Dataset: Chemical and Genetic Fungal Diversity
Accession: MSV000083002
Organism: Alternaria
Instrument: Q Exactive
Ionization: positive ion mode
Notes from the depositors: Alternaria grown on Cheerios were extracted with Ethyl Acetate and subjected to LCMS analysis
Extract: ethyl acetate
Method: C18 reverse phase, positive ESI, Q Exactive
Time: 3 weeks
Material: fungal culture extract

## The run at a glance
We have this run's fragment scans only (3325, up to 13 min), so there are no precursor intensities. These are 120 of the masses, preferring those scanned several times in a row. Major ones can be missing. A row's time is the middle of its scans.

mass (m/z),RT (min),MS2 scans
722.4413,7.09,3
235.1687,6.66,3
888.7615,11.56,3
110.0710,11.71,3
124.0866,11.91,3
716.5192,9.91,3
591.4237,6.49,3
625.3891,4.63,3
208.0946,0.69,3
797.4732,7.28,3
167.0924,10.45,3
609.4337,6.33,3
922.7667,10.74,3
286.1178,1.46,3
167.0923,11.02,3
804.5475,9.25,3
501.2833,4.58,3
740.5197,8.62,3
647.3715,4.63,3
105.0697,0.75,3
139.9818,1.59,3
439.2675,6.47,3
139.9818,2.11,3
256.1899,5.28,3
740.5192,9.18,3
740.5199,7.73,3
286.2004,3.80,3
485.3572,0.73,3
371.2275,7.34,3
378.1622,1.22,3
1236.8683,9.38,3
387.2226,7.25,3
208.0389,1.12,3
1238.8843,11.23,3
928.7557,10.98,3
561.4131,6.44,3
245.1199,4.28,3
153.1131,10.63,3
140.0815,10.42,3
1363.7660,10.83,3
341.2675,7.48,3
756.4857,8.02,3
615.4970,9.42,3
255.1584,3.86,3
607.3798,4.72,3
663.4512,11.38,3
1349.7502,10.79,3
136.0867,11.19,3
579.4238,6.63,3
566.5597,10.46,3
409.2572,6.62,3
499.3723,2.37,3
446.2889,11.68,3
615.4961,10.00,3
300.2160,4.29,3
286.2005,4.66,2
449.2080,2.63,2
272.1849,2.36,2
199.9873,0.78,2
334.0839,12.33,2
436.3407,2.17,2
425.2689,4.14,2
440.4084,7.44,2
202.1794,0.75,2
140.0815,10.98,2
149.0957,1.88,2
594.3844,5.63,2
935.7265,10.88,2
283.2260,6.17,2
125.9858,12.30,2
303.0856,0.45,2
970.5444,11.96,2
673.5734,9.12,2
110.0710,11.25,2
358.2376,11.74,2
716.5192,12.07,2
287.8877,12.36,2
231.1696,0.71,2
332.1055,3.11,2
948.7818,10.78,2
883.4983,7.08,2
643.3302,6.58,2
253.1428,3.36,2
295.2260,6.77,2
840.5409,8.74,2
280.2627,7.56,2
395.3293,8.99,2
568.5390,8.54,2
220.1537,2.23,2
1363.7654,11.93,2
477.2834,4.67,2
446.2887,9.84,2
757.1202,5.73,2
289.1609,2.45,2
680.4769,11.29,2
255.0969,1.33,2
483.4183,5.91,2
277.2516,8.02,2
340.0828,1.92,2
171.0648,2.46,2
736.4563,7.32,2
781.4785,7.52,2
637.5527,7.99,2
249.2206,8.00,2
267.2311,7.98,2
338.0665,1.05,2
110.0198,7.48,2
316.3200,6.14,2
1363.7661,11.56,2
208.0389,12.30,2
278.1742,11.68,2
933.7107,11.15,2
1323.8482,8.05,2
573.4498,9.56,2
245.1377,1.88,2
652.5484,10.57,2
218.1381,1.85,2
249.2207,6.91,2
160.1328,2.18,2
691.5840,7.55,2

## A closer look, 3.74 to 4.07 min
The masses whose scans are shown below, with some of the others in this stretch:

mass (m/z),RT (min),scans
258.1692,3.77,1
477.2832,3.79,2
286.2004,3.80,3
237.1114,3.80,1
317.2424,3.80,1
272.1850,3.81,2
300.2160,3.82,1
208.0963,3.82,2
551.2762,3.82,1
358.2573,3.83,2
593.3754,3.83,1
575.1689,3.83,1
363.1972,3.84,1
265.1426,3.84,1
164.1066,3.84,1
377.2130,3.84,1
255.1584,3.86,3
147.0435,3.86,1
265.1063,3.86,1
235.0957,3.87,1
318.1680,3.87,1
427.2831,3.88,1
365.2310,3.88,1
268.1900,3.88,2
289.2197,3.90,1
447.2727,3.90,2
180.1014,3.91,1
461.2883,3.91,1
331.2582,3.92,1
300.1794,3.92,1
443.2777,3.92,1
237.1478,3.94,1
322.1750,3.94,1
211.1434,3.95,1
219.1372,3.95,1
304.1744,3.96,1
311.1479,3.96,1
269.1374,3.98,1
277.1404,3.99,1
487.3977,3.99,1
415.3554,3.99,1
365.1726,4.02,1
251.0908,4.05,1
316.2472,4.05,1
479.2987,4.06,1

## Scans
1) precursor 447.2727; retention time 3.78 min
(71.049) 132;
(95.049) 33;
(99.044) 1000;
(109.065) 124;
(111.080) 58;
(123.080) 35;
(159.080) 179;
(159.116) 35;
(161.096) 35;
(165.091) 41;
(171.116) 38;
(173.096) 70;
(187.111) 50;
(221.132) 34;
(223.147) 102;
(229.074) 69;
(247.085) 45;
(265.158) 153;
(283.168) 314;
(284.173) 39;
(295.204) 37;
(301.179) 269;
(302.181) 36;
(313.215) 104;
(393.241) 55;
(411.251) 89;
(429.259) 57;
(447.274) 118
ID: The ion is C26H39O6+.
Fragment ions:
  71.049: C4H7O+
  99.044: C5H7O2+
  109.065: C7H9O+
  111.080: C7H11O+
  159.080: C11H11O+
  165.091: C10H13O2+
  173.096: C12H13O+
  187.111: C13H15O+
  223.147: C17H19+
  283.168: C19H23O2+
  301.179: C19H25O3+
  313.215: C21H29O2+
  393.241: C26H33O3+ loss of 3 H2O
  411.251: C26H35O4+ loss of 2 H2O
  447.274: precursor

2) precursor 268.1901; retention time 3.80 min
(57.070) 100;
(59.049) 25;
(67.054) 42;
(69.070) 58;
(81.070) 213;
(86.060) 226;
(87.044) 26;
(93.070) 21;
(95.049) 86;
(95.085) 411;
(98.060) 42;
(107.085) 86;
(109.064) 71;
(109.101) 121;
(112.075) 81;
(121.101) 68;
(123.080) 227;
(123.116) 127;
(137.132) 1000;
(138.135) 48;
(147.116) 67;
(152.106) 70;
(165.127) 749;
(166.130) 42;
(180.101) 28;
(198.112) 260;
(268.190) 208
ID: The ion is C15H26NO3+.
Fragment ions:
  57.070: C4H9+
  67.054: C5H7+
  69.070: C5H9+
  81.070: C6H9+
  86.060: C4H8NO+
  95.049: C6H7O+
  95.085: C7H11+
  98.060: C5H8NO+
  107.085: C8H11+
  109.064: C7H9O+
  109.101: C8H13+
  112.075: C6H10NO+
  123.080: C8H11O+
  123.116: C9H15+
  137.132: C10H17+
  147.116: C11H15+
  152.106: C9H14NO+
  165.127: C11H17O+
  198.112: C10H16NO3+ loss of C5H10
  268.190: precursor

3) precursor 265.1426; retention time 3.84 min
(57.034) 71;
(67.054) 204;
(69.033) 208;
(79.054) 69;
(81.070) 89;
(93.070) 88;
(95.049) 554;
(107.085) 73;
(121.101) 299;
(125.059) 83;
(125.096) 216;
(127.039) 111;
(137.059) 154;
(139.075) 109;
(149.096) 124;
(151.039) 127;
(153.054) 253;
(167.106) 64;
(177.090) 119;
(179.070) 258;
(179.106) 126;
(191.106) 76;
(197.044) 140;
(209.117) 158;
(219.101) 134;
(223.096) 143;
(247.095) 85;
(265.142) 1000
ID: The ion is C15H21O4+.
Fragment ions:
  57.034: C3H5O+
  67.054: C5H7+
  69.033: C4H5O+
  79.054: C6H7+
  81.070: C6H9+
  93.070: C7H9+
  95.049: C6H7O+
  107.085: C8H11+
  125.059: C7H9O2+
  125.096: C8H13O+
  127.039: C6H7O3+
  137.059: C8H9O2+
  139.075: C8H11O2+
  149.096: C10H13O+
  151.039: C8H7O3+
  153.054: C8H9O3+
  167.106: C10H15O2+ loss of C5H6O2
  177.090: C11H13O2+ loss of C4H8O2
  179.070: C10H11O3+ loss of C5H10O
  179.106: C11H15O2+ loss of C4H6O2
  191.106: C12H15O2+ loss of C3H6O2
  209.117: C12H17O3+ loss of C3H4O
  219.101: C13H15O3+ loss of C2H6O
  223.096: C12H15O4+ loss of C3H6
  265.142: precursor

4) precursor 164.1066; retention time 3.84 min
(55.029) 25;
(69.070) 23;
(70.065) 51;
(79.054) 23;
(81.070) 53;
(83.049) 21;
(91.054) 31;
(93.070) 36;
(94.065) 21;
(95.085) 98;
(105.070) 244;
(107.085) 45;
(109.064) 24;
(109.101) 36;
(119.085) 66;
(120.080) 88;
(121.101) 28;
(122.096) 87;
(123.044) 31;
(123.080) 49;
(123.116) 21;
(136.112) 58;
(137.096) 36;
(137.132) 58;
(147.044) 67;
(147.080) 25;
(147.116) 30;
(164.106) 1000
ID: The ion is C10H14NO+.
Fragment ions:
  69.070: C5H9+ loss of C5H5NO
  70.065: C4H8N+ loss of C6H6O
  79.054: C6H7+ loss of C4H7NO
  81.070: C6H9+ loss of C4H5NO
  83.049: C5H7O+ loss of C5H7N
  91.054: C7H7+ loss of C3H7NO
  93.070: C7H9+ loss of C3H5NO
  94.065: C6H8N+ loss of C4H6O
  95.085: C7H11+ loss of C3H3NO
  105.070: C8H9+ loss of C2H5NO
  107.085: C8H11+ loss of C2H3NO
  109.064: C7H9O+ loss of C3H5N
  109.101: C8H13+ loss of C2HNO
  119.085: C9H11+ loss of CH3NO
  120.080: C8H10N+ loss of C2H4O
  122.096: C8H12N+ loss of C2H2O
  123.080: C8H11O+ loss of C2H3N
  136.112: C9H14N+ loss of CO
  137.096: C9H13O+ loss of HCN
  147.080: C10H11O+ loss of NH3
  164.106: precursor

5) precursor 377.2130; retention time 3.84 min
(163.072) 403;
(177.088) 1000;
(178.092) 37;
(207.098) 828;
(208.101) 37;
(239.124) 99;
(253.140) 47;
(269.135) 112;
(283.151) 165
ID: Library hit: c1(N(COC)COC)nc(N(CO)COC)nc(N(COC)COC)n1; C14H28N6O6; [M+H]+.
Fragment ions:
  163.072: C6H7N6+
  177.088: C7H9N6+
  207.098: C8H11N6O+
  283.151: C11H19N6O3+

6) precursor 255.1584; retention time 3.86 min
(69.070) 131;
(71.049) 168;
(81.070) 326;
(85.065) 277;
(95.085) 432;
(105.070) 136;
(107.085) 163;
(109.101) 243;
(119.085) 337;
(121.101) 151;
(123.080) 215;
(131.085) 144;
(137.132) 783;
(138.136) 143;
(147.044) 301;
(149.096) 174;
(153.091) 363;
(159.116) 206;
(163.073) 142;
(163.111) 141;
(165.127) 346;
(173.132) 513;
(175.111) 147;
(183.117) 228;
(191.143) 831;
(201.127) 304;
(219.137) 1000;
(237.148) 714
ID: The ion is C14H23O4+.
Fragment ions:
  69.070: C5H9+
  71.049: C4H7O+
  81.070: C6H9+
  85.065: C5H9O+
  95.085: C7H11+
  105.070: C8H9+
  107.085: C8H11+
  109.101: C8H13+
  119.085: C9H11+
  123.080: C8H11O+
  131.085: C10H11+
  137.132: C10H17+
  149.096: C10H13O+
  153.091: C9H13O2+
  159.116: C12H15+
  163.111: C11H15O+ loss of C3H8O3
  165.127: C11H17O+ loss of C3H6O3
  173.132: C13H17+
  175.111: C12H15O+
  183.117: C14H15+
  191.143: C13H19O+ loss of CH2O2 + H2O
  201.127: C14H17O+ loss of 3 H2O
  219.137: C14H19O2+ loss of 2 H2O
  237.148: C14H21O3+ loss of H2O

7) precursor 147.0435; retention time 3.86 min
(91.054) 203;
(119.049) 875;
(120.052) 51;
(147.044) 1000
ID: The ion is C9H7O2+.
Fragment ions:
  91.054: C7H7+ loss of C2O2
  119.049: C8H7O+ loss of CO
  147.044: precursor

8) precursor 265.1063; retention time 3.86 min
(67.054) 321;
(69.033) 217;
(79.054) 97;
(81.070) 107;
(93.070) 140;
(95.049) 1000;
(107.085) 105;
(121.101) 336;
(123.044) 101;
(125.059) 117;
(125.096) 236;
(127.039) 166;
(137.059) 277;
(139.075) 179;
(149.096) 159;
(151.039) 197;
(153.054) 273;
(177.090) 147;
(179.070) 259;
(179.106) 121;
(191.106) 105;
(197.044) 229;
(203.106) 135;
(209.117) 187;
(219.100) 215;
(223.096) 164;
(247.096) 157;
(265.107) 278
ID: The ion is C14H17O5+.
Fragment ions:
  67.054: C5H7+
  69.033: C4H5O+
  79.054: C6H7+
  81.070: C6H9+
  93.070: C7H9+
  95.049: C6H7O+
  107.085: C8H11+
  123.044: C7H7O2+
  125.059: C7H9O2+
  125.096: C8H13O+
  127.039: C6H7O3+
  137.059: C8H9O2+
  139.075: C8H11O2+
  149.096: C10H13O+
  151.039: C8H7O3+
  153.054: C8H9O3+
  177.090: C11H13O2+ loss of C3H4O3
  179.070: C10H11O3+ loss of C4H6O2
  179.106: C11H15O2+ loss of C3H2O3
  191.106: C12H15O2+ loss of C2H2O3
  197.044: C9H9O5+ loss of C5H8
  203.106: C13H15O2+ loss of CH2O3
  209.117: C12H17O3+ loss of C2O2
  219.100: C13H15O3+ loss of CH2O2
  223.096: C12H15O4+ loss of C2H2O
  247.096: C14H15O4+ loss of H2O
  265.107: precursor

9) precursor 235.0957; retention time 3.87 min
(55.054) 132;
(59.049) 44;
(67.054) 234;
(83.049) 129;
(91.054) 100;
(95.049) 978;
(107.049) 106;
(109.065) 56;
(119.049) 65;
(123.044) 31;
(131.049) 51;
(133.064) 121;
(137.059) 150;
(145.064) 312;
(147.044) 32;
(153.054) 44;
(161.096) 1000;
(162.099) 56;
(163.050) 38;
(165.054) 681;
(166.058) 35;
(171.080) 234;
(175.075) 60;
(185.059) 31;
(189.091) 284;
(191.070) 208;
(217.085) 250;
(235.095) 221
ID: The ion is C13H15O4+.
Fragment ions:
  55.054: C4H7+
  59.049: C3H7O+
  67.054: C5H7+
  83.049: C5H7O+
  91.054: C7H7+
  95.049: C6H7O+
  107.049: C7H7O+
  109.065: C7H9O+
  119.049: C8H7O+
  131.049: C9H7O+
  133.064: C9H9O+
  137.059: C8H9O2+ loss of C5H6O2
  145.064: C10H9O+ loss of C3H6O3
  153.054: C8H9O3+ loss of C5H6O
  161.096: C11H13O+ loss of C2H2O3
  165.054: C9H9O3+ loss of C4H6O
  171.080: C12H11O+ loss of CH2O2 + H2O
  175.075: C11H11O2+ loss of C2H4O2
  189.091: C12H13O2+ loss of CH2O2
  191.070: C11H11O3+ loss of C2H4O
  217.085: C13H13O3+ loss of H2O
  235.095: precursor

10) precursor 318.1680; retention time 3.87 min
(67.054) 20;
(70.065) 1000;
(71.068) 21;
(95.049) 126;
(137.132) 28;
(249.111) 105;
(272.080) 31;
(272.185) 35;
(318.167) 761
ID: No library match. Candidate ion formulas, none certain: C18H24NO4+ 0.33. Low-mass fragments fit 95.049 C6H7O+, 70.065 C4H8N+.

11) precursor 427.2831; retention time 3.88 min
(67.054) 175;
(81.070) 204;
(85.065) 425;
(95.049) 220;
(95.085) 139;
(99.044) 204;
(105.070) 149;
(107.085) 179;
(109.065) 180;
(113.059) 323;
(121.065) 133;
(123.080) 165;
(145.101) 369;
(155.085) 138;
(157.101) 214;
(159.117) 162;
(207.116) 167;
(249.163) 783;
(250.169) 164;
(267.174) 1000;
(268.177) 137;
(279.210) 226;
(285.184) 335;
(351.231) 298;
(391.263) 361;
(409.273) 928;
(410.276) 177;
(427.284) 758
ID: The ion is C27H39O4+. Class: Steroids and steroid derivatives.
Fragment ions:
  67.054: C5H7+
  81.070: C6H9+
  85.065: C5H9O+
  95.049: C6H7O+
  95.085: C7H11+
  99.044: C5H7O2+
  105.070: C8H9+
  107.085: C8H11+
  109.065: C7H9O+
  113.059: C6H9O2+
  121.065: C8H9O+
  123.080: C8H11O+
  145.101: C11H13+
  155.085: C12H11+
  157.101: C12H13+
  159.117: C12H15+
  207.116: C16H15+
  249.163: C19H21+
  267.174: C19H23O+
  279.210: C21H27+
  285.184: C19H25O2+
  351.231: C24H31O2+ loss of C3H8O2
  391.263: C27H35O2+ loss of 2 H2O
  409.273: C27H37O3+ loss of H2O
  427.284: precursor

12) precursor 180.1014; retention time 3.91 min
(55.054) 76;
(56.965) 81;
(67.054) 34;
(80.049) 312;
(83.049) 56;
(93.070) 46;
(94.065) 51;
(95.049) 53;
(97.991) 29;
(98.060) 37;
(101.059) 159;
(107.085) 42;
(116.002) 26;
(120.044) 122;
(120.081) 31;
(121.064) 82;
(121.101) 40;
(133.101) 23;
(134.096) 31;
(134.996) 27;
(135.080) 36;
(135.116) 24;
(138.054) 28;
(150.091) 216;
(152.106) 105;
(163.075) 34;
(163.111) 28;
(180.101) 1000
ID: The ion is C10H14NO2+.
Fragment ions:
  55.054: C4H7+
  67.054: C5H7+
  80.049: C5H6N+
  83.049: C5H7O+ loss of C5H7NO
  93.070: C7H9+ loss of C3H5NO2
  94.065: C6H8N+ loss of C4H6O2
  95.049: C6H7O+ loss of C4H7NO
  98.060: C5H8NO+ loss of C5H6O
  101.059: C5H9O2+ loss of C5H5N
  107.085: C8H11+ loss of C2H3NO2
  120.044: C7H6NO+ loss of C3H8O
  120.081: C8H10N+ loss of C2H4O2
  121.064: C8H9O+ loss of C2H5NO
  134.096: C9H12N+ loss of CH2O2
  135.080: C9H11O+ loss of CH3NO
  138.054: C7H8NO2+ loss of C3H6
  150.091: C9H12NO+ loss of CH2O
  152.106: C9H14NO+ loss of CO
  163.075: C10H11O2+ loss of NH3
  180.101: precursor

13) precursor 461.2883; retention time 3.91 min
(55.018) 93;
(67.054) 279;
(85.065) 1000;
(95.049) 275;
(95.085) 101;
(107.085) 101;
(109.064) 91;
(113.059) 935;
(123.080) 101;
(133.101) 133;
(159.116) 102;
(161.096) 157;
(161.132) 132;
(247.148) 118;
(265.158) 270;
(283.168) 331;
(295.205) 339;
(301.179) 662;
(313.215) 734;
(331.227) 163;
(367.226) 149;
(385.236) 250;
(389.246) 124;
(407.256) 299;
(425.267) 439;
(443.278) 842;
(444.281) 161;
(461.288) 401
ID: The ion is C27H41O6+.
Fragment ions:
  55.018: C3H3O+
  67.054: C5H7+
  85.065: C5H9O+
  95.049: C6H7O+
  95.085: C7H11+
  107.085: C8H11+
  109.064: C7H9O+
  113.059: C6H9O2+
  123.080: C8H11O+
  133.101: C10H13+
  159.116: C12H15+
  161.096: C11H13O+
  161.132: C12H17+
  247.148: C19H19+
  283.168: C19H23O2+
  295.205: C21H27O+
  301.179: C19H25O3+
  313.215: C21H29O2+
  367.226: C24H31O3+
  385.236: C24H33O4+ loss of C3H8O2
  389.246: C27H33O2+
  407.256: C27H35O3+ loss of 3 H2O
  425.267: C27H37O4+ loss of 2 H2O
  443.278: C27H39O5+ loss of H2O
  461.288: precursor

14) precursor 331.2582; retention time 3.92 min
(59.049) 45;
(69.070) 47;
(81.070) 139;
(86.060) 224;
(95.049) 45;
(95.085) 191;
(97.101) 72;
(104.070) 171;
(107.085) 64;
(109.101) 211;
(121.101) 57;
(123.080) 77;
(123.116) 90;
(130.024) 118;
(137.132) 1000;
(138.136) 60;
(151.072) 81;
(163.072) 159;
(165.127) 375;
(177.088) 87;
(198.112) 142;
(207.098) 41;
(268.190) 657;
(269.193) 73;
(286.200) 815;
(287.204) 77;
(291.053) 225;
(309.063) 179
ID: Tentative composition C17H35N2O4+. Another ion of the same compound would help confirm this.
Fragment ions:
  59.049: C3H7O+
  69.070: C5H9+
  81.070: C6H9+
  86.060: C4H8NO+
  95.049: C6H7O+
  95.085: C7H11+
  97.101: C7H13+
  104.070: C4H10NO2+
  107.085: C8H11+
  109.101: C8H13+
  123.080: C8H11O+
  123.116: C9H15+
  137.132: C10H17+
  165.127: C11H17O+
  268.190: C15H26NO3+
  286.200: C15H28NO4+ loss of C2H7N

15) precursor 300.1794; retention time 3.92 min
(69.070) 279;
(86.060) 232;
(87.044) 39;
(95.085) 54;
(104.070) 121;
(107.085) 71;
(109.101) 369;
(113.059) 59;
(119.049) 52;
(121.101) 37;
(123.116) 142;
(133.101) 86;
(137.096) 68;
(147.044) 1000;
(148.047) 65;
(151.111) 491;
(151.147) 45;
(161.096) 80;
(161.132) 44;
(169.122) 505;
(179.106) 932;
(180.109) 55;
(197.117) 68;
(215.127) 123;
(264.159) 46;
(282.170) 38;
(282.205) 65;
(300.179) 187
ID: The ion is C15H26NO5+.
Fragment ions:
  69.070: C5H9+
  86.060: C4H8NO+
  95.085: C7H11+
  104.070: C4H10NO2+
  107.085: C8H11+
  109.101: C8H13+
  113.059: C6H9O2+
  119.049: C8H7O+
  123.116: C9H15+
  133.101: C10H13+
  137.096: C9H13O+
  147.044: C9H7O2+
  151.111: C10H15O+
  151.147: C11H19+
  161.096: C11H13O+
  161.132: C12H17+
  169.122: C10H17O2+
  179.106: C11H15O2+
  197.117: C11H17O3+
  215.127: C11H19O4+ loss of C4H7NO
  264.159: C15H22NO3+ loss of 2 H2O
  300.179: precursor

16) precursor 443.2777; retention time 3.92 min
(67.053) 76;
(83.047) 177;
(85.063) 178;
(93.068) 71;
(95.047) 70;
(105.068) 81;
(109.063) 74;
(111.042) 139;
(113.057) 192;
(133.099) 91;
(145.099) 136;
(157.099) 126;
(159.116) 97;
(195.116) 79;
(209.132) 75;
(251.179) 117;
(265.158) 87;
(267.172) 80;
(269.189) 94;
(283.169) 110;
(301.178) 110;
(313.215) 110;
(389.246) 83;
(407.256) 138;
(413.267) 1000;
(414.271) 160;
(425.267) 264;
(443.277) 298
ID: The ion is C27H39O5+.
Fragment ions:
  159.116: C12H15+
  195.116: C15H15+
  209.132: C16H17+
  251.179: C19H23+
  265.158: C19H21O+
  269.189: C19H25O+
  283.169: C19H23O2+
  313.215: C21H29O2+
  389.246: C27H33O2+ loss of 3 H2O
  407.256: C27H35O3+ loss of 2 H2O
  413.267: C26H37O4+ loss of CH2O
  425.267: C27H37O4+ loss of H2O
  443.277: precursor

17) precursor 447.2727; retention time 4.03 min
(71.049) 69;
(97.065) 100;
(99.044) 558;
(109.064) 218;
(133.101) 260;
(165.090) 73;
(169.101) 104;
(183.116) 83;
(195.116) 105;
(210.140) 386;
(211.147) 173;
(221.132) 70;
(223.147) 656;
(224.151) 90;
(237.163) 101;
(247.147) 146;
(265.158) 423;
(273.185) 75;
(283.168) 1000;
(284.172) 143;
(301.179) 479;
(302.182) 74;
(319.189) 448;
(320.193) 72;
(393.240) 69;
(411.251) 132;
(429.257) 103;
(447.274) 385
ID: The ion is C26H39O6+.
Fragment ions:
  71.049: C4H7O+
  97.065: C6H9O+
  99.044: C5H7O2+
  109.064: C7H9O+
  133.101: C10H13+
  165.090: C10H13O2+
  169.101: C13H13+
  183.116: C14H15+
  195.116: C15H15+
  210.140: C16H18+•
  211.147: C16H19+
  221.132: C17H17+
  223.147: C17H19+
  237.163: C18H21+
  273.185: C18H25O2+
  283.168: C19H23O2+
  301.179: C19H25O3+
  319.189: C19H27O4+
  393.240: C26H33O3+ loss of 3 H2O
  411.251: C26H35O4+ loss of 2 H2O
  447.274: precursor

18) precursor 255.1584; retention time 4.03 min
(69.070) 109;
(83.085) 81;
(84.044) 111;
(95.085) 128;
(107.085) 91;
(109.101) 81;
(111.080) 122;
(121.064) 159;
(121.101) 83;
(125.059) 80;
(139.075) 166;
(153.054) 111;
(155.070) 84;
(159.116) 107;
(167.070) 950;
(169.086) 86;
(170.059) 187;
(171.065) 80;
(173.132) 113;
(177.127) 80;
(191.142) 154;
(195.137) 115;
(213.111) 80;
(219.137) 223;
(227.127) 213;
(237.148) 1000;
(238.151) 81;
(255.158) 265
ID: The ion is C14H23O4+.
Fragment ions:
  69.070: C5H9+
  83.085: C6H11+
  95.085: C7H11+
  107.085: C8H11+
  109.101: C8H13+
  111.080: C7H11O+
  121.064: C8H9O+
  125.059: C7H9O2+
  139.075: C8H11O2+
  153.054: C8H9O3+
  155.070: C8H11O3+
  159.116: C12H15+
  167.070: C9H11O3+ loss of C5H12O
  169.086: C9H13O3+ loss of C5H10O
  173.132: C13H17+
  177.127: C12H17O+ loss of C2H6O3
  191.142: C13H19O+ loss of CH2O2 + H2O
  195.137: C12H19O2+ loss of C2H4O2
  213.111: C11H17O4+ loss of C3H6
  219.137: C14H19O2+ loss of 2 H2O
  227.127: C12H19O4+ loss of C2H4
  237.148: C14H21O3+ loss of H2O
  255.158: precursor

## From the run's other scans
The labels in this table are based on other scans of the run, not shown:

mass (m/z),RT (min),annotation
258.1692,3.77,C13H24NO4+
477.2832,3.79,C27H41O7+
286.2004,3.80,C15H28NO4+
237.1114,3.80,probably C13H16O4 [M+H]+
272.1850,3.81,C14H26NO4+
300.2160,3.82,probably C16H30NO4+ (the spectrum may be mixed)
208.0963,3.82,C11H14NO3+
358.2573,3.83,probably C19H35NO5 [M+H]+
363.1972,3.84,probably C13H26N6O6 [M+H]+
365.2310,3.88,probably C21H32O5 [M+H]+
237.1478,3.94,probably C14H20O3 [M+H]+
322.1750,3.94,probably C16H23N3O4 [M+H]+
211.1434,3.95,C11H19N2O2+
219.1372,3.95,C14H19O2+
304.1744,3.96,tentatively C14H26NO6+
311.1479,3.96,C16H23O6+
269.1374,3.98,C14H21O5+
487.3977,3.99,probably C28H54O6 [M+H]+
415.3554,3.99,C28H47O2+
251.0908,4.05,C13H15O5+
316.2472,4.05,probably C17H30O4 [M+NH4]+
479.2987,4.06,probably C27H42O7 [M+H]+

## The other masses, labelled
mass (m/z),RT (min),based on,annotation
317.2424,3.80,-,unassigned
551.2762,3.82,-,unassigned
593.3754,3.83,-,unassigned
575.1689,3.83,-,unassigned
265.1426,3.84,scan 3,C15H21O4+
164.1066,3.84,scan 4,C10H14NO+
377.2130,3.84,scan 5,"putatively COCN(CO)c1nc(N(COC)COC)nc(N(COC)COC)n1, C14H28N6O6 [M+H]+, usually a lab contaminant"
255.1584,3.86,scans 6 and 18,C14H23O4+
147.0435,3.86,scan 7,C9H7O2+
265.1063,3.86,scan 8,C14H17O5+
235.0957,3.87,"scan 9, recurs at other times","C13H15O4+ (perhaps background, or a peak's tail)"
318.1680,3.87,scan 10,unassigned
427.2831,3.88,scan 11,C27H39O4+
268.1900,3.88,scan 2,C15H26NO3+
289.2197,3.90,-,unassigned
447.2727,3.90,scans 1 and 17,C26H39O6+
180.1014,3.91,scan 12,C10H14NO2+
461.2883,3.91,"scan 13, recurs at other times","C27H41O6+ (perhaps background, or a peak's tail)"
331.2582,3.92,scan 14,tentatively C17H35N2O4+
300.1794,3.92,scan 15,C15H26NO5+
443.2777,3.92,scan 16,C27H39O5+
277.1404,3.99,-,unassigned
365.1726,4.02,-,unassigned